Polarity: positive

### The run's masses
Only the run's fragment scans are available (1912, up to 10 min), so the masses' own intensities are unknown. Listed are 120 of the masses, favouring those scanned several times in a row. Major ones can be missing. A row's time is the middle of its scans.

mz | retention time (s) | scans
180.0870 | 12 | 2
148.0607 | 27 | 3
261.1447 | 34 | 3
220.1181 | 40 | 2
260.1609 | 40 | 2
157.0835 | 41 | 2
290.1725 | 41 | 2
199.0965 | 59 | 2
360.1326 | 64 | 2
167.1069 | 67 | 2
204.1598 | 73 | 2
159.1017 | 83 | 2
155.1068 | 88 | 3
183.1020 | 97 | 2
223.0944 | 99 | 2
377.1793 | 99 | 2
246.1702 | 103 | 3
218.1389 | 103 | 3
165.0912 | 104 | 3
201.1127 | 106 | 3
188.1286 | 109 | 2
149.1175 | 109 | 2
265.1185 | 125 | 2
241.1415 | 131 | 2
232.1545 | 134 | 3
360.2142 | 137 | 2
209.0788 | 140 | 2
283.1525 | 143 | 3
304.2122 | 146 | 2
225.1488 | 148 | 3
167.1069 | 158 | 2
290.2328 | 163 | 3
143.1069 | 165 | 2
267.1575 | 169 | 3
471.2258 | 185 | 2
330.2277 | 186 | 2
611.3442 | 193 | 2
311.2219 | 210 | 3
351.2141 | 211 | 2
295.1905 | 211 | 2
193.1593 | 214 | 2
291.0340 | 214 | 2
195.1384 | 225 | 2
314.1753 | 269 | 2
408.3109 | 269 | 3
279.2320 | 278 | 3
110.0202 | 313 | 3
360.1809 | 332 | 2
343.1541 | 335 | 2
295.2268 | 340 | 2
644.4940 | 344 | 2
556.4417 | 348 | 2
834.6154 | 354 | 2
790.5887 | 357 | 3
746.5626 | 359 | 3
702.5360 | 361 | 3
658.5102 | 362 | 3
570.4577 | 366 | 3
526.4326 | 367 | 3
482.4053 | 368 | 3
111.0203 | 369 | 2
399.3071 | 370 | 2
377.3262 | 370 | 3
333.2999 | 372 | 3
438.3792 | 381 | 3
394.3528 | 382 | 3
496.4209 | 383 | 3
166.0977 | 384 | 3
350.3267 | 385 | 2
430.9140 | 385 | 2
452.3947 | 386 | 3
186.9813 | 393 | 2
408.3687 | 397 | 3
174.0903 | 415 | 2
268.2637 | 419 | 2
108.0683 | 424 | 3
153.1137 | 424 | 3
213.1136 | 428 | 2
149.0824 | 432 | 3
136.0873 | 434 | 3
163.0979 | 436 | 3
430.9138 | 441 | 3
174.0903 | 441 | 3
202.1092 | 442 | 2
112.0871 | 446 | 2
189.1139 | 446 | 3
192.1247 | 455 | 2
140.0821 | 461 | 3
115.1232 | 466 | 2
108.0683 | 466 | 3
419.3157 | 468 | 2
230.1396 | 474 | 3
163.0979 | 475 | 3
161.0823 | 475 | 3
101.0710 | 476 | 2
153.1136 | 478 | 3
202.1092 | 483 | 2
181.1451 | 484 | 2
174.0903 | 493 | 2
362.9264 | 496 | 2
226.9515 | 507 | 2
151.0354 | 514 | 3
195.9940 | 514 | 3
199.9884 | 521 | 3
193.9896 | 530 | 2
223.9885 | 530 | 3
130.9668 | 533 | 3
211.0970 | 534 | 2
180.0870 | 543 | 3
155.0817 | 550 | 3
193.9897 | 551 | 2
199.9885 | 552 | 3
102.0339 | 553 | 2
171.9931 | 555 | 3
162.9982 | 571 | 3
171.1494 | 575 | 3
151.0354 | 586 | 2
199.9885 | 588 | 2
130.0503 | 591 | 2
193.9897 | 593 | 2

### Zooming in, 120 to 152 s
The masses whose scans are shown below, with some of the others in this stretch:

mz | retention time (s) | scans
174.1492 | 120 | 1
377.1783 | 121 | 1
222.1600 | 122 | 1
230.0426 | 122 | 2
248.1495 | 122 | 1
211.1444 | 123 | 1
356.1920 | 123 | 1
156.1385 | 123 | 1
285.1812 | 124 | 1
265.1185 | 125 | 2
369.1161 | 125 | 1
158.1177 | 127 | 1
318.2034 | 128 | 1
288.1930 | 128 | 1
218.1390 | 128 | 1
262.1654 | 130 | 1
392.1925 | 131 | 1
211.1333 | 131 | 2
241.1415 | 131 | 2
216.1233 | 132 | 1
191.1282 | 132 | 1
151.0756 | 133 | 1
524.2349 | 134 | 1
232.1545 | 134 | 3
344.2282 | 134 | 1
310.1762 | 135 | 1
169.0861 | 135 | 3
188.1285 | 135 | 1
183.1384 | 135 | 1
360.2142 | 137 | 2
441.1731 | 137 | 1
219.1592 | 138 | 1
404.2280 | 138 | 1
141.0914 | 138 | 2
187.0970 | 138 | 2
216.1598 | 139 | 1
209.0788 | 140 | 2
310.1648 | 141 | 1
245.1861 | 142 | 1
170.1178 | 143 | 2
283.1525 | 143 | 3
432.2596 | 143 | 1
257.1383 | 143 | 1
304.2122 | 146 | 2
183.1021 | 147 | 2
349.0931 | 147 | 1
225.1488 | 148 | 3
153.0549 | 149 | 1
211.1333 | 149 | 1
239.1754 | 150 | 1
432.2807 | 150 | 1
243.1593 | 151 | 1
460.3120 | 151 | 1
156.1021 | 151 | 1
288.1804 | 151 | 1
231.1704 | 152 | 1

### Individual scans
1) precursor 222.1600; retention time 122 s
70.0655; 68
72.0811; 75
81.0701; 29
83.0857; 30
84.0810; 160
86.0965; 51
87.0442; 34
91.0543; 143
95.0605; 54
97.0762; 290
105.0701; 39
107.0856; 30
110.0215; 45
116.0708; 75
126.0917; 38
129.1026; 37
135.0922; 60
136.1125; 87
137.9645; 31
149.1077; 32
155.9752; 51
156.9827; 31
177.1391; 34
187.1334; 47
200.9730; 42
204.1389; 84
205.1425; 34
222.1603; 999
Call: Ion formula probably C12H20N3O+.
Peak assignments:
m/z 222.1603 C12H20N3O+ (precursor)
m/z 177.1391 C11H17N2+ (CH3NO lost)
m/z 149.1077 C9H13N2+ (C3H7NO lost)
m/z 136.1125 C9H14N+ (C3H6N2O lost)
m/z 135.0922 C8H11N2+ (C4H9NO lost)
m/z 129.1026 C6H13N2O+ (C6H7N lost)
m/z 126.0917 C7H12NO+ (C5H8N2 lost)
m/z 107.0856 C8H11+
m/z 105.0701 C8H9+
m/z 97.0762 C5H9N2+
m/z 95.0605 C5H7N2+
m/z 91.0543 C7H7+
m/z 86.0965 C5H12N+
m/z 84.0810 C5H10N+
m/z 83.0857 C6H11+
m/z 81.0701 C6H9+
m/z 72.0811 C4H10N+
m/z 70.0655 C4H8N+

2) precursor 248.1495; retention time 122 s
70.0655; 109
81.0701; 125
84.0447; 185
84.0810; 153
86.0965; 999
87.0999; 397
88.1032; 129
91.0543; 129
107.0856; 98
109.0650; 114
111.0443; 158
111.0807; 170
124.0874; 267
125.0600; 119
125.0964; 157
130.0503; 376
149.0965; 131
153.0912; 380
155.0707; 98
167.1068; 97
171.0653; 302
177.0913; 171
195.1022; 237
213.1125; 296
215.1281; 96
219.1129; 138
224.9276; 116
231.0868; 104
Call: Ion formula probably C11H22NO5+.
Peak assignments:
m/z 213.1125 C11H17O4+ (H2O + NH3 lost)
m/z 195.1022 C11H15O3+ (2 H2O + NH3 lost)
m/z 177.0913 C11H13O2+
m/z 171.0653 C8H11O4+
m/z 167.1068 C10H15O2+
m/z 155.0707 C8H11O3+
m/z 153.0912 C9H13O2+
m/z 149.0965 C10H13O+
m/z 125.0964 C8H13O+
m/z 125.0600 C7H9O2+
m/z 111.0807 C7H11O+
m/z 111.0443 C6H7O2+
m/z 109.0650 C7H9O+
m/z 107.0856 C8H11+
m/z 91.0543 C7H7+
m/z 81.0701 C6H9+

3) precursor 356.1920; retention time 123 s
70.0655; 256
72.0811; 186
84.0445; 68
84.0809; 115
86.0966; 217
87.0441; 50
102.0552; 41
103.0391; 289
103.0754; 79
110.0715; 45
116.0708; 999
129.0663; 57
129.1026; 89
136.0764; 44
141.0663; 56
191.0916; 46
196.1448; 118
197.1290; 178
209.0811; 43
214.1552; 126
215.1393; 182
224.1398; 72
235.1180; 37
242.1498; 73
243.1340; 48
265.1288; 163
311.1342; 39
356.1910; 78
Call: Ion formula probably C14H30NO9+. The call may need more than this one scan.
Peak assignments:
m/z 356.1910 C14H30NO9+ (precursor)
m/z 265.1288 C11H21O7+ (C3H9NO2 lost)
m/z 209.0811 C11H13O4+
m/z 191.0916 C8H15O5+
m/z 103.0754 C5H11O2+
m/z 103.0391 C4H7O3+
m/z 87.0441 C4H7O2+

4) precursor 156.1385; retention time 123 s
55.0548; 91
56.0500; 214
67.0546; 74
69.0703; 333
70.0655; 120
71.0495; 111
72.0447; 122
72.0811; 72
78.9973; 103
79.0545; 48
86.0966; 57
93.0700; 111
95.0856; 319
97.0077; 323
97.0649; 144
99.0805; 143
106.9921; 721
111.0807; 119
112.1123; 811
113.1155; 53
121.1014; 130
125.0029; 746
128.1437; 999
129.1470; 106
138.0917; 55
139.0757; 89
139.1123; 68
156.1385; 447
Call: Composition C9H18NO+; not identified further.
Peak assignments:
m/z 156.1385 C9H18NO+ (precursor)
m/z 139.1123 C9H15O+ (NH3 lost)
m/z 128.1437 C8H18N+ (CO lost)
m/z 121.1014 C9H13+ (H2O + NH3 lost)
m/z 112.1123 C7H14N+ (C2H4O lost)
m/z 111.0807 C7H11O+ (C2H7N lost)
m/z 99.0805 C6H11O+ (C3H7N lost)
m/z 97.0649 C6H9O+ (C3H9N lost)
m/z 95.0856 C7H11+ (C2H7NO lost)
m/z 93.0700 C7H9+
m/z 86.0966 C5H12N+ (C4H6O lost)
m/z 79.0545 C6H7+
m/z 72.0811 C4H10N+ (C5H8O lost)
m/z 72.0447 C3H6NO+ (C6H12 lost)
m/z 71.0495 C4H7O+ (C5H11N lost)
m/z 70.0655 C4H8N+ (C5H10O lost)
m/z 69.0703 C5H9+ (C4H9NO lost)
m/z 67.0546 C5H7+ (C4H11NO lost)
m/z 56.0500 C3H6N+
m/z 55.0548 C4H7+

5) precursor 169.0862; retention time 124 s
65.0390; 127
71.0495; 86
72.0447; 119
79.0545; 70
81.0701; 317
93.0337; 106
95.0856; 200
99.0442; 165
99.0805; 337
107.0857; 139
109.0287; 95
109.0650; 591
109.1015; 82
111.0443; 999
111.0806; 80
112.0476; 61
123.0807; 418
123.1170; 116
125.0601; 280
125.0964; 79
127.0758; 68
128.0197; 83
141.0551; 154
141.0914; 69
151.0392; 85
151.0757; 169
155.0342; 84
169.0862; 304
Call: Ion C9H13O3+, likely [M+H]+ of C9H12O3; structure open.
Candidates for C9H12O3 [M+H]+, with the chance of each:
13% 3-methyl-2-(3-oxobutyl)-2H-furan-5-one, CC(=O)CCC1OC(=O)C=C1C
5% 3,5-dimethyl-5-(2-oxopropyl)furan-2-one, CC(=O)CC1(C)C=C(C)C(=O)O1
4% CC(=O)CCC1=C(C)COC1=O (in silico)
78% none of these
Peak assignments:
m/z 169.0862 C9H13O3+ (precursor)
m/z 151.0757 C9H11O2+ (H2O lost)
m/z 141.0914 C8H13O2+ (CO lost)
m/z 141.0551 C7H9O3+ (C2H4 lost)
m/z 127.0758 C7H11O2+ (C2H2O lost)
m/z 125.0964 C8H13O+ (CO2 lost)
m/z 125.0601 C7H9O2+ (C2H4O lost)
m/z 123.0807 C8H11O+ (CH2O2 lost)
m/z 111.0806 C7H11O+ (C2H2O2 lost)
m/z 111.0443 C6H7O2+ (C3H6O lost)
m/z 109.0650 C7H9O+ (C2H4O2 lost)
m/z 109.0287 C6H5O2+ (C3H8O lost)
m/z 107.0857 C8H11+ (CH2O3 lost)
m/z 99.0805 C6H11O+ (C3H2O2 lost)
m/z 99.0442 C5H7O2+ (C4H6O lost)
m/z 95.0856 C7H11+ (C2H2O3 lost)
m/z 93.0337 C6H5O+ (C3H8O2 lost)
m/z 81.0701 C6H9+ (C3H4O3 lost)
m/z 79.0545 C6H7+ (C3H6O3 lost)
m/z 71.0495 C4H7O+ (C5H6O2 lost)
m/z 65.0390 C5H5+

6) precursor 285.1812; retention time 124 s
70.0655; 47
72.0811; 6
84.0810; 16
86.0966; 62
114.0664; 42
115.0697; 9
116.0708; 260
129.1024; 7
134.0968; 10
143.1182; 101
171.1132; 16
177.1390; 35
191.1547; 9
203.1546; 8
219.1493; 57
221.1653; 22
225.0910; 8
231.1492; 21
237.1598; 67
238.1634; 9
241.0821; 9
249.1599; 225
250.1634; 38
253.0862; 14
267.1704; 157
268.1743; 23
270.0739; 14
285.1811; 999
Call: Ion formula probably C14H25N2O4+.
Peak assignments:
m/z 285.1811 C14H25N2O4+ (precursor)
m/z 267.1704 C14H23N2O3+ (H2O lost)
m/z 249.1599 C14H21N2O2+ (2 H2O lost)
m/z 237.1598 C13H21N2O2+ (CH4O2 lost)
m/z 231.1492 C14H19N2O+ (3 H2O lost)
m/z 221.1653 C13H21N2O+ (CH2O2 + H2O lost)
m/z 219.1493 C13H19N2O+
m/z 177.1390 C11H17N2+
m/z 171.1132 C8H15N2O2+
m/z 143.1182 C7H15N2O+
m/z 116.0708 C5H10NO2+
m/z 86.0966 C5H12N+
m/z 84.0810 C5H10N+
m/z 70.0655 C4H8N+

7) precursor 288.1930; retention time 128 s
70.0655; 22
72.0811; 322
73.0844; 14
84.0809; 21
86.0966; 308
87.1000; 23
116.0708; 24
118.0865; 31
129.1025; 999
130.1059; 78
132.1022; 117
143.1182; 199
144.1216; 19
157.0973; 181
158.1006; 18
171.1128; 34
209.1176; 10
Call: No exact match. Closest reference: ValylIsoleucine, CCC(C)C(NC(=O)C(N)C(C)C)C(=O)O ([M+H]+ 231.1703), shifted by +57.0215 (+C2H3NO). So [M+H]+ of C13H25N3O4. Treat the relationship as a lead only.
Peak assignments:
m/z 143.1182 C7H15N2O+
m/z 132.1022 C6H14NO2+
m/z 129.1025 C6H13N2O+
m/z 116.0708 C5H10NO2+
m/z 86.0966 C5H12N+
m/z 84.0809 C5H10N+
m/z 72.0811 C4H10N+
m/z 70.0655 C4H8N+

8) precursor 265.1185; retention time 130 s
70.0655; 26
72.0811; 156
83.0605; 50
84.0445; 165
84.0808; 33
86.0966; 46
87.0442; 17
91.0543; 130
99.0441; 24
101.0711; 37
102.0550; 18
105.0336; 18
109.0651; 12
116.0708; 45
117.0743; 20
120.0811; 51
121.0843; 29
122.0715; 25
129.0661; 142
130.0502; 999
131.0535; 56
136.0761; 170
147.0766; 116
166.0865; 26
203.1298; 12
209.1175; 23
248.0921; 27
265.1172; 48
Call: Putatively Phenylacetylglutamine (C13H16N2O4, [M+H]+): NC(=O)CCC(NC(=O)Cc1ccccc1)C(=O)O Stereochemistry is not determined. Compound class: Organic acids and derivatives / Carboxylic acids and derivatives.
Peak assignments:
m/z 265.1172 C13H17N2O4+ (precursor)
m/z 248.0921 C13H14NO4+ (NH3 lost)
m/z 147.0766 C5H11N2O3+
m/z 136.0761 C8H10NO+
m/z 130.0502 C5H8NO3+
m/z 129.0661 C5H9N2O2+
m/z 102.0550 C4H8NO2+
m/z 101.0711 C4H9N2O+
m/z 91.0543 C7H7+ benzyl/tropylium
m/z 84.0445 C4H6NO+
m/z 83.0605 C4H7N2+

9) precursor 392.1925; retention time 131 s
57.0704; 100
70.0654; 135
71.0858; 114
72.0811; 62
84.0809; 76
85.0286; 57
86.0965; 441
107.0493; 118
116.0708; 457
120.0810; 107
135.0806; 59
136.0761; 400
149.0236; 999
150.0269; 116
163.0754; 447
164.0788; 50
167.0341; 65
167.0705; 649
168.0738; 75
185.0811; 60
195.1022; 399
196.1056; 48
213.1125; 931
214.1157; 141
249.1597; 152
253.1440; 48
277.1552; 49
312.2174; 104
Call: Composition C17H30NO9+; not identified further.
Peak assignments:
m/z 253.1440 C14H21O4+
m/z 213.1125 C11H17O4+
m/z 195.1022 C11H15O3+
m/z 185.0811 C9H13O4+
m/z 167.0705 C9H11O3+
m/z 167.0341 C8H7O4+
m/z 163.0754 C10H11O2+
m/z 149.0236 C8H5O3+
m/z 135.0806 C9H11O+
m/z 107.0493 C7H7O+
m/z 85.0286 C4H5O2+
m/z 71.0858 C5H11+
m/z 57.0704 C4H9+

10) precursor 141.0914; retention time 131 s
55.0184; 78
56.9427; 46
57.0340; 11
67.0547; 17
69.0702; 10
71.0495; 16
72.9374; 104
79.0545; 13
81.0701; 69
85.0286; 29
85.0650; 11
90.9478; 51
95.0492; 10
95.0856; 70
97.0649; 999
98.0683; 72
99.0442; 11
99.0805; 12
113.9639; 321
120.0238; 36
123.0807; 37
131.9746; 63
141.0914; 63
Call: Composition C8H13O2+; not identified further.
Candidates for C8H12O2 [M+H]+, with the chance of each:
23% ethenyl hex-2-enoate, C=COC(=O)C=CCCC
7% 6-ethenoxyhex-1-en-3-one, C=COCCCC(=O)C=C
5% CCCC=CC(=O)CC=O (in silico)
4% 5-oxooct-6-enal, CC=CC(=O)CCCC=O
4% ethenyl 4-methylpent-2-enoate, C=COC(=O)C=CC(C)C
57% none of these
Peak assignments:
m/z 141.0914 C8H13O2+ (precursor)
m/z 97.0649 C6H9O+ (C2H4O lost)
m/z 95.0856 C7H11+ (CH2O2 lost)
m/z 81.0701 C6H9+ (C2H4O2 lost)
m/z 55.0184 C3H3O+ (C5H10O lost)

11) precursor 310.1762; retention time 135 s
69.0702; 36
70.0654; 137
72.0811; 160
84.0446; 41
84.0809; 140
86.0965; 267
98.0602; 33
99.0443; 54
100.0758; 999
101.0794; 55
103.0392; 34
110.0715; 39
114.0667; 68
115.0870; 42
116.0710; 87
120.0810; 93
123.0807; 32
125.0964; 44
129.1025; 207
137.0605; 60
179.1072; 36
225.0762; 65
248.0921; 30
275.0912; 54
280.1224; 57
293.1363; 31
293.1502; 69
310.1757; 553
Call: Ion formula probably C15H24N3O4+.
Peak assignments:
m/z 310.1757 C15H24N3O4+ (precursor)
m/z 293.1502 C15H21N2O4+ (NH3 lost)
m/z 137.0605 C8H9O2+
m/z 129.1025 C6H13N2O+
m/z 125.0964 C8H13O+
m/z 120.0810 C8H10N+
m/z 116.0710 C5H10NO2+
m/z 115.0870 C5H11N2O+
m/z 114.0667 C4H8N3O+
m/z 100.0758 C5H10NO+
m/z 99.0443 C5H7O2+
m/z 86.0965 C5H12N+
m/z 84.0809 C5H10N+
m/z 84.0446 C4H6NO+
m/z 72.0811 C4H10N+
m/z 70.0654 C4H8N+

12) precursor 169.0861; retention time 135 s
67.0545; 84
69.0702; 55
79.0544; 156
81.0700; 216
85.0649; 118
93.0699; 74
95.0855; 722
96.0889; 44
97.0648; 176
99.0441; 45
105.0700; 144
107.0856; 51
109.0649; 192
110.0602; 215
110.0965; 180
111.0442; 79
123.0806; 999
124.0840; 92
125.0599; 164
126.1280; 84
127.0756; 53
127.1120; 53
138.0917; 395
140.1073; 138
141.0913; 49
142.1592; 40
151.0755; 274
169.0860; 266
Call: Composition C9H13O3+; not identified further.
Peak assignments:
m/z 169.0860 C9H13O3+ (precursor)
m/z 151.0755 C9H11O2+ (H2O lost)
m/z 141.0913 C8H13O2+ (CO lost)
m/z 127.0756 C7H11O2+ (C2H2O lost)
m/z 125.0599 C7H9O2+ (C2H4O lost)
m/z 123.0806 C8H11O+ (CH2O2 lost)
m/z 111.0442 C6H7O2+ (C3H6O lost)
m/z 109.0649 C7H9O+ (C2H4O2 lost)
m/z 107.0856 C8H11+ (CH2O3 lost)
m/z 105.0700 C8H9+ (CH2O2 + H2O lost)
m/z 99.0441 C5H7O2+ (C4H6O lost)
m/z 97.0648 C6H9O+ (C3H4O2 lost)
m/z 95.0855 C7H11+ (C2H2O3 lost)
m/z 93.0699 C7H9+ (C2H4O3 lost)
m/z 85.0649 C5H9O+ (C4H4O2 lost)
m/z 81.0700 C6H9+ (C3H4O3 lost)
m/z 79.0544 C6H7+ (C3H6O3 lost)
m/z 69.0702 C5H9+
m/z 67.0545 C5H7+

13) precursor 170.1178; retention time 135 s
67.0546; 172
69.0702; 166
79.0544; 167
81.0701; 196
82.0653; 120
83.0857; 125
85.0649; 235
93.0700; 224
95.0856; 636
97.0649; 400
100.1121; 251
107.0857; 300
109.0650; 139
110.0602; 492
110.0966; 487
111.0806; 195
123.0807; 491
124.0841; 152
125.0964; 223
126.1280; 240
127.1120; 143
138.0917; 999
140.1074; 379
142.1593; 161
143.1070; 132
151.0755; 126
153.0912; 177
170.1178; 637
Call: Composition C9H16NO2+; not identified further.
Peak assignments:
m/z 170.1178 C9H16NO2+ (precursor)
m/z 153.0912 C9H13O2+ (NH3 lost)
m/z 143.1070 C8H15O2+ (HCN lost)
m/z 140.1074 C8H14NO+ (CH2O lost)
m/z 138.0917 C8H12NO+ (CH4O lost)
m/z 127.1120 C8H15O+ (HNCO lost)
m/z 126.1280 C8H16N+ (CO2 lost)
m/z 125.0964 C8H13O+ (CH3NO lost)
m/z 123.0807 C8H11O+ (CH5NO lost)
m/z 111.0806 C7H11O+ (C2H5NO lost)
m/z 110.0966 C7H12N+ (C2H4O2 lost)
m/z 110.0602 C6H8NO+ (C3H8O lost)
m/z 109.0650 C7H9O+ (C2H7NO lost)
m/z 107.0857 C8H11+ (CH5NO2 lost)
m/z 100.1121 C6H14N+ (C3H2O2 lost)
m/z 97.0649 C6H9O+ (C3H7NO lost)
m/z 95.0856 C7H11+ (C2H5NO2 lost)
m/z 93.0700 C7H9+ (C2H7NO2 lost)
m/z 85.0649 C5H9O+ (C4H7NO lost)
m/z 83.0857 C6H11+ (C3H5NO2 lost)
m/z 82.0653 C5H8N+ (C4H8O2 lost)
m/z 81.0701 C6H9+ (C3H7NO2 lost)
m/z 79.0544 C6H7+ (C3H9NO2 lost)
m/z 69.0702 C5H9+
m/z 67.0546 C5H7+

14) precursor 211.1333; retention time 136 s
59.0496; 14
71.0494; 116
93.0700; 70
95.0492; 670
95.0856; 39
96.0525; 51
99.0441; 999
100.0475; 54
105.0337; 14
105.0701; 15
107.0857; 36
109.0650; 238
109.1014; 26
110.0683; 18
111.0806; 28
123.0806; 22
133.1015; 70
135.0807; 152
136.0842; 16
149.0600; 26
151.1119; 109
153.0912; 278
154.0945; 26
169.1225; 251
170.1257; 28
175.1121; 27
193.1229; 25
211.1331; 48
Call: Composition C12H19O3+; not identified further.
Peak assignments:
m/z 211.1331 C12H19O3+ (precursor)
m/z 169.1225 C10H17O2+ (C2H2O lost)
m/z 153.0912 C9H13O2+ (C3H6O lost)
m/z 151.1119 C10H15O+ (C2H4O2 lost)
m/z 135.0807 C9H11O+ (C3H8O2 lost)
m/z 133.1015 C10H13+ (C2H6O3 lost)
m/z 109.0650 C7H9O+
m/z 99.0441 C5H7O2+
m/z 95.0492 C6H7O+
m/z 93.0700 C7H9+
m/z 71.0494 C4H7O+

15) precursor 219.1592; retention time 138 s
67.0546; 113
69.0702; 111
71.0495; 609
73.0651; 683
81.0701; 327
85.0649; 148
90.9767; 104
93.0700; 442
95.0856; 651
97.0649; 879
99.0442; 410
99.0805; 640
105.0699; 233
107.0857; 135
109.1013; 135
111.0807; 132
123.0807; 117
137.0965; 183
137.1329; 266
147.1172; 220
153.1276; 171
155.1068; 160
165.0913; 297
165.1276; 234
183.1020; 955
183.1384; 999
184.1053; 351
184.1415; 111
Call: Ion C11H23O4+, likely [M+H]+ of C11H22O4; structure open.
Peak assignments:
m/z 183.1384 C11H19O2+ (2 H2O lost)
m/z 165.1276 C11H17O+ (3 H2O lost)
m/z 155.1068 C9H15O2+
m/z 153.1276 C10H17O+
m/z 147.1172 C11H15+
m/z 137.1329 C10H17+
m/z 137.0965 C9H13O+
m/z 123.0807 C8H11O+
m/z 111.0807 C7H11O+
m/z 109.1013 C8H13+
m/z 107.0857 C8H11+
m/z 105.0699 C8H9+
m/z 99.0805 C6H11O+
m/z 99.0442 C5H7O2+
m/z 97.0649 C6H9O+
m/z 95.0856 C7H11+
m/z 93.0700 C7H9+
m/z 85.0649 C5H9O+
m/z 81.0701 C6H9+
m/z 73.0651 C4H9O+
m/z 71.0495 C4H7O+
m/z 69.0702 C5H9+
m/z 67.0546 C5H7+

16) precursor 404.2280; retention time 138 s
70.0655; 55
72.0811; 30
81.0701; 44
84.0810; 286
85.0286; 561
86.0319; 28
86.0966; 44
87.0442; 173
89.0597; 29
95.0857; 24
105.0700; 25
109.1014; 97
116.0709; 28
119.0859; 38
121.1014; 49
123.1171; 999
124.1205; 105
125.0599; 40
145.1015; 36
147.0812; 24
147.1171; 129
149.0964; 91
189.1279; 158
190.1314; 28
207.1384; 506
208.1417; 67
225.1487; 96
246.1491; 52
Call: Composition C19H34NO8+; not identified further. Likely class: Prenol lipids.
Peak assignments:
m/z 225.1487 C13H21O3+
m/z 207.1384 C13H19O2+
m/z 189.1279 C13H17O+
m/z 149.0964 C10H13O+
m/z 147.1171 C11H15+
m/z 125.0599 C7H9O2+
m/z 123.1171 C9H15+
m/z 121.1014 C9H13+
m/z 109.1014 C8H13+
m/z 87.0442 C4H7O2+
m/z 85.0286 C4H5O2+
m/z 81.0701 C6H9+

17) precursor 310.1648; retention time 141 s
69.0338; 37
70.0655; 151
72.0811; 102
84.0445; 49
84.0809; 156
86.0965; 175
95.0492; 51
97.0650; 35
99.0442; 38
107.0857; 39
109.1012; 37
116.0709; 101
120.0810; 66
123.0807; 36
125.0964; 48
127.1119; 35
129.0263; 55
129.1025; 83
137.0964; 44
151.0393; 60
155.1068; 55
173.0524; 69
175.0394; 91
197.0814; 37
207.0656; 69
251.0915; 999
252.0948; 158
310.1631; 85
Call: Likely Sinapine, COc1cc(C=CC(=O)OCC[N+](C)(C)C)cc(OC)c1O (C16H24NO5, [M]+).
Candidates for C16H24NO5 [M]+, with the chance of each:
78% Sinapine, COc1cc(C=CC(=O)OCC[N+](C)(C)C)cc(OC)c1O
9% COc1cc(C=CC(=O)OCC[N+](C)(C)C)c(OC)cc1O
13% none of these
Peak assignments:
m/z 310.1631 C16H24NO5+ (precursor)
m/z 251.0915 C13H15O5+ (C3H9N lost)
m/z 207.0656 C11H11O4+
m/z 155.1068 C9H15O2+
m/z 151.0393 C8H7O3+
m/z 137.0964 C9H13O+
m/z 125.0964 C8H13O+
m/z 120.0810 C8H10N+
m/z 116.0709 C5H10NO2+
m/z 95.0492 C6H7O+
m/z 86.0965 C5H12N+
m/z 84.0809 C5H10N+
m/z 84.0445 C4H6NO+
m/z 72.0811 C4H10N+
m/z 70.0655 C4H8N+

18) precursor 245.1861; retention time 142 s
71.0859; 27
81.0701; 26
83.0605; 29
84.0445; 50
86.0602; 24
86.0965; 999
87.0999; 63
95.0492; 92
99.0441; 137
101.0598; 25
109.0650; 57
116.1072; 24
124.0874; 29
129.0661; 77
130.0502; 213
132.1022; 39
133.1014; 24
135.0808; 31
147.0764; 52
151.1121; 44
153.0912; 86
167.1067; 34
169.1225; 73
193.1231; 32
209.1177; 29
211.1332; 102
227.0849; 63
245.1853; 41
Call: Ion C12H25N2O3+, likely [M+H]+ of C12H24N2O3; structure open. Likely class: Carboxylic acids and derivatives.
Candidates for C12H24N2O3 [M+H]+, with the chance of each:
17% Leucylleucine, CC(C)CC(N)C(=O)NC(CC(C)C)C(=O)O
7% H-Leu-Ile-OH, CCC(C)C(NC(=O)C(N)CC(C)C)C(=O)O
4% 2-(6-aminohexanoylamino)-4-methylpentanoic acid, CC(C)CC(NC(=O)CCCCCN)C(=O)O
3% Isoleucylisoleucine, CCC(C)C(N)C(=O)NC(C(=O)O)C(C)CC
69% none of these
Peak assignments:
m/z 245.1853 C12H25N2O3+ (precursor)
m/z 169.1225 C10H17O2+ (C2H8N2O lost)
m/z 153.0912 C9H13O2+
m/z 151.1121 C10H15O+
m/z 147.0764 C5H11N2O3+ (C7H14 lost)
m/z 130.0502 C5H8NO3+
m/z 129.0661 C5H9N2O2+
m/z 109.0650 C7H9O+
m/z 99.0441 C5H7O2+
m/z 95.0492 C6H7O+
m/z 86.0965 C5H12N+
m/z 84.0445 C4H6NO+

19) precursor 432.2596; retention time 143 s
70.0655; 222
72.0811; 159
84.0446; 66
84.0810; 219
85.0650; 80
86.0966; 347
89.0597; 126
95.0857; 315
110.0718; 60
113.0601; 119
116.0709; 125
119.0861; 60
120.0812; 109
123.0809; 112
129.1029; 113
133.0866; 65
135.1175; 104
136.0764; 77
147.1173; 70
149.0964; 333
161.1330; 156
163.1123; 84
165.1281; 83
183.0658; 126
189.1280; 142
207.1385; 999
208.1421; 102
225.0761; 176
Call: Composition C21H38NO8+; not identified further.
Peak assignments:
m/z 225.0761 C11H13O5+
m/z 207.1385 C13H19O2+
m/z 189.1280 C13H17O+
m/z 183.0658 C9H11O4+
m/z 165.1281 C11H17O+
m/z 163.1123 C11H15O+
m/z 161.1330 C12H17+
m/z 149.0964 C10H13O+
m/z 147.1173 C11H15+
m/z 135.1175 C10H15+
m/z 133.0866 C6H13O3+
m/z 123.0809 C8H11O+
m/z 119.0861 C9H11+
m/z 113.0601 C6H9O2+
m/z 95.0857 C7H11+
m/z 89.0597 C4H9O2+
m/z 85.0650 C5H9O+

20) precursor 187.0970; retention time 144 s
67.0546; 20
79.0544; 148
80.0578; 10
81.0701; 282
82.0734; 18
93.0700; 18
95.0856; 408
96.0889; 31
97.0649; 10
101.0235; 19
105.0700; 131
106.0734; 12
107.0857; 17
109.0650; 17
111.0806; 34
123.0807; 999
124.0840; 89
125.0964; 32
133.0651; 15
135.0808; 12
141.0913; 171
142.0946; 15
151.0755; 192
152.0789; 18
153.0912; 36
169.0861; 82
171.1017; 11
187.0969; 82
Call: Composition C9H15O4+; not identified further.
Peak assignments:
m/z 187.0969 C9H15O4+ (precursor)
m/z 169.0861 C9H13O3+ (H2O lost)
m/z 151.0755 C9H11O2+ (2 H2O lost)
m/z 141.0913 C8H13O2+ (CH2O2 lost)
m/z 123.0807 C8H11O+ (CH2O2 + H2O lost)
m/z 105.0700 C8H9+
m/z 95.0856 C7H11+ (C2H4O4 lost)
m/z 81.0701 C6H9+
m/z 79.0544 C6H7+

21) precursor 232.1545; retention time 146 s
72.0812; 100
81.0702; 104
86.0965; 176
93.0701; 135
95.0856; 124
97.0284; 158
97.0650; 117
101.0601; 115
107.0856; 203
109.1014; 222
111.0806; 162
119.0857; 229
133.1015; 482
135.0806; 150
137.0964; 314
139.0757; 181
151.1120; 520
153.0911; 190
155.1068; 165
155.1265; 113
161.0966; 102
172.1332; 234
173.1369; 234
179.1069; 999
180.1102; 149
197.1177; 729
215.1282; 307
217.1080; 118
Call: Composition C11H22NO4+; not identified further.
Peak assignments:
m/z 215.1282 C11H19O4+ (NH3 lost)
m/z 197.1177 C11H17O3+ (H2O + NH3 lost)
m/z 179.1069 C11H15O2+ (2 H2O + NH3 lost)
m/z 172.1332 C9H18NO2+ (C2H4O2 lost)
m/z 161.0966 C11H13O+
m/z 155.1068 C9H15O2+ (C2H7NO2 lost)
m/z 153.0911 C9H13O2+
m/z 151.1120 C10H15O+
m/z 139.0757 C8H11O2+
m/z 137.0964 C9H13O+
m/z 135.0806 C9H11O+
m/z 133.1015 C10H13+
m/z 119.0857 C9H11+
m/z 111.0806 C7H11O+
m/z 109.1014 C8H13+
m/z 107.0856 C8H11+
m/z 101.0601 C5H9O2+
m/z 97.0650 C6H9O+
m/z 97.0284 C5H5O2+
m/z 95.0856 C7H11+
m/z 93.0701 C7H9+
m/z 81.0702 C6H9+

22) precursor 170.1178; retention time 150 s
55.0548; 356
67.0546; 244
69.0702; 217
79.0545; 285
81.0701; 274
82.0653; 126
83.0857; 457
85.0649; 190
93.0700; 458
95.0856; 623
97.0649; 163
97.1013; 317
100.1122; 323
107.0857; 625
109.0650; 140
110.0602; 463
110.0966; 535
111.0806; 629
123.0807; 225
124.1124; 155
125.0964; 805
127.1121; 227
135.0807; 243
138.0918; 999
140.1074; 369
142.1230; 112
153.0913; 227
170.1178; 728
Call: Composition C9H16NO2+; not identified further.
Peak assignments:
m/z 170.1178 C9H16NO2+ (precursor)
m/z 153.0913 C9H13O2+ (NH3 lost)
m/z 142.1230 C8H16NO+ (CO lost)
m/z 140.1074 C8H14NO+ (CH2O lost)
m/z 138.0918 C8H12NO+ (CH4O lost)
m/z 135.0807 C9H11O+ (H2O + NH3 lost)
m/z 127.1121 C8H15O+ (HNCO lost)
m/z 125.0964 C8H13O+ (CH3NO lost)
m/z 124.1124 C8H14N+ (CH2O2 lost)
m/z 123.0807 C8H11O+ (CH5NO lost)
m/z 111.0806 C7H11O+ (C2H5NO lost)
m/z 110.0966 C7H12N+ (C2H4O2 lost)
m/z 110.0602 C6H8NO+ (C3H8O lost)
m/z 109.0650 C7H9O+ (C2H7NO lost)
m/z 107.0857 C8H11+ (CH5NO2 lost)
m/z 100.1122 C6H14N+ (C3H2O2 lost)
m/z 97.1013 C7H13+ (C2H3NO2 lost)
m/z 97.0649 C6H9O+ (C3H7NO lost)
m/z 95.0856 C7H11+ (C2H5NO2 lost)
m/z 93.0700 C7H9+ (C2H7NO2 lost)
m/z 85.0649 C5H9O+ (C4H7NO lost)
m/z 83.0857 C6H11+ (C3H5NO2 lost)
m/z 82.0653 C5H8N+ (C4H8O2 lost)
m/z 81.0701 C6H9+ (C3H7NO2 lost)
m/z 79.0545 C6H7+ (C3H9NO2 lost)
m/z 69.0702 C5H9+
m/z 67.0546 C5H7+
m/z 55.0548 C4H7+

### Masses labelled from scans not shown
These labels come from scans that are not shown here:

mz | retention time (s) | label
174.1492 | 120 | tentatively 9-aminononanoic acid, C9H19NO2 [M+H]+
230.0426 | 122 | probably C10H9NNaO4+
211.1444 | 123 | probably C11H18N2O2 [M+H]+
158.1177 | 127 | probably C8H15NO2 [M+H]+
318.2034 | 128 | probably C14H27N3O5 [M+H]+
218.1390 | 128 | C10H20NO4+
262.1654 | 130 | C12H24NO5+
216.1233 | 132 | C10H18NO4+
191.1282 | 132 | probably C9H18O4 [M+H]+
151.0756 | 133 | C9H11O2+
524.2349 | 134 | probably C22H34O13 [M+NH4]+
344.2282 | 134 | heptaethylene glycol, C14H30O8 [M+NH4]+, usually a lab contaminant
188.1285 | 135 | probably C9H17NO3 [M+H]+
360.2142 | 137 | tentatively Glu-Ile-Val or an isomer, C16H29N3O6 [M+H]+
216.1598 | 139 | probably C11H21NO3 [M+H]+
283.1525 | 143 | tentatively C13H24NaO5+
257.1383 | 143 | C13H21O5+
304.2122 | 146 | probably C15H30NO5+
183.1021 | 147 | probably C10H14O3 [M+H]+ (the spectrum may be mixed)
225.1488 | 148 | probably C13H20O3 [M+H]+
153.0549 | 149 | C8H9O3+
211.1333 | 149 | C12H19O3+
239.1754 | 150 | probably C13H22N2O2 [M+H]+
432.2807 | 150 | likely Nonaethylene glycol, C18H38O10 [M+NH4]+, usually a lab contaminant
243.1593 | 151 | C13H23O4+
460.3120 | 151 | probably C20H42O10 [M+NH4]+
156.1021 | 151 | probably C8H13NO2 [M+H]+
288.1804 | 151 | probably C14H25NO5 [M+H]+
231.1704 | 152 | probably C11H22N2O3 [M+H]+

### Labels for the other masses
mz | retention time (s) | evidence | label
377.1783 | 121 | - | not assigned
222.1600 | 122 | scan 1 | tentatively C12H20N3O+
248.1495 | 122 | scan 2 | tentatively C11H22NO5+
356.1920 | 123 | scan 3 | tentatively C14H30NO9+
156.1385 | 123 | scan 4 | C9H18NO+
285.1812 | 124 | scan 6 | tentatively C14H25N2O4+
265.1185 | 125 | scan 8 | putatively Phenylacetylglutamine, C13H16N2O4 [M+H]+
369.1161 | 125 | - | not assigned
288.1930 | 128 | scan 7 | probably C13H25N3O4 [M+H]+
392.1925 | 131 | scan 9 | C17H30NO9+
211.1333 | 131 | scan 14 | C12H19O3+
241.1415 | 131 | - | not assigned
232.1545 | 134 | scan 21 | C11H22NO4+
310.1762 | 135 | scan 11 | tentatively C15H24N3O4+
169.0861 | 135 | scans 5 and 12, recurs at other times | probably C9H12O3 [M+H]+ (perhaps background, or a peak's tail)
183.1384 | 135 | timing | probably [M+H-2H2O]+ of the molecule that gives 219.1592 (C11H22O4)
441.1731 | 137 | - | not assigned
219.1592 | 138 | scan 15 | probably C11H22O4 [M+H]+
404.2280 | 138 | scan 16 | C19H34NO8+
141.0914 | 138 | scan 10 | C8H13O2+
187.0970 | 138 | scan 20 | C9H15O4+
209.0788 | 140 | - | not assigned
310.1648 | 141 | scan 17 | likely Sinapine, C16H24NO5 [M]+
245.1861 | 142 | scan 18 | probably C12H24N2O3 [M+H]+
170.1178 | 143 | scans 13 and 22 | C9H16NO2+
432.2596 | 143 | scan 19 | C21H38NO8+
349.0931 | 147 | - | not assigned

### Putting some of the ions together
- At 138 s, 2 masses probably come from one molecule, C11H22O4: 219.1592 [M+H]+ and 183.1384 [M+H-2H2O]+.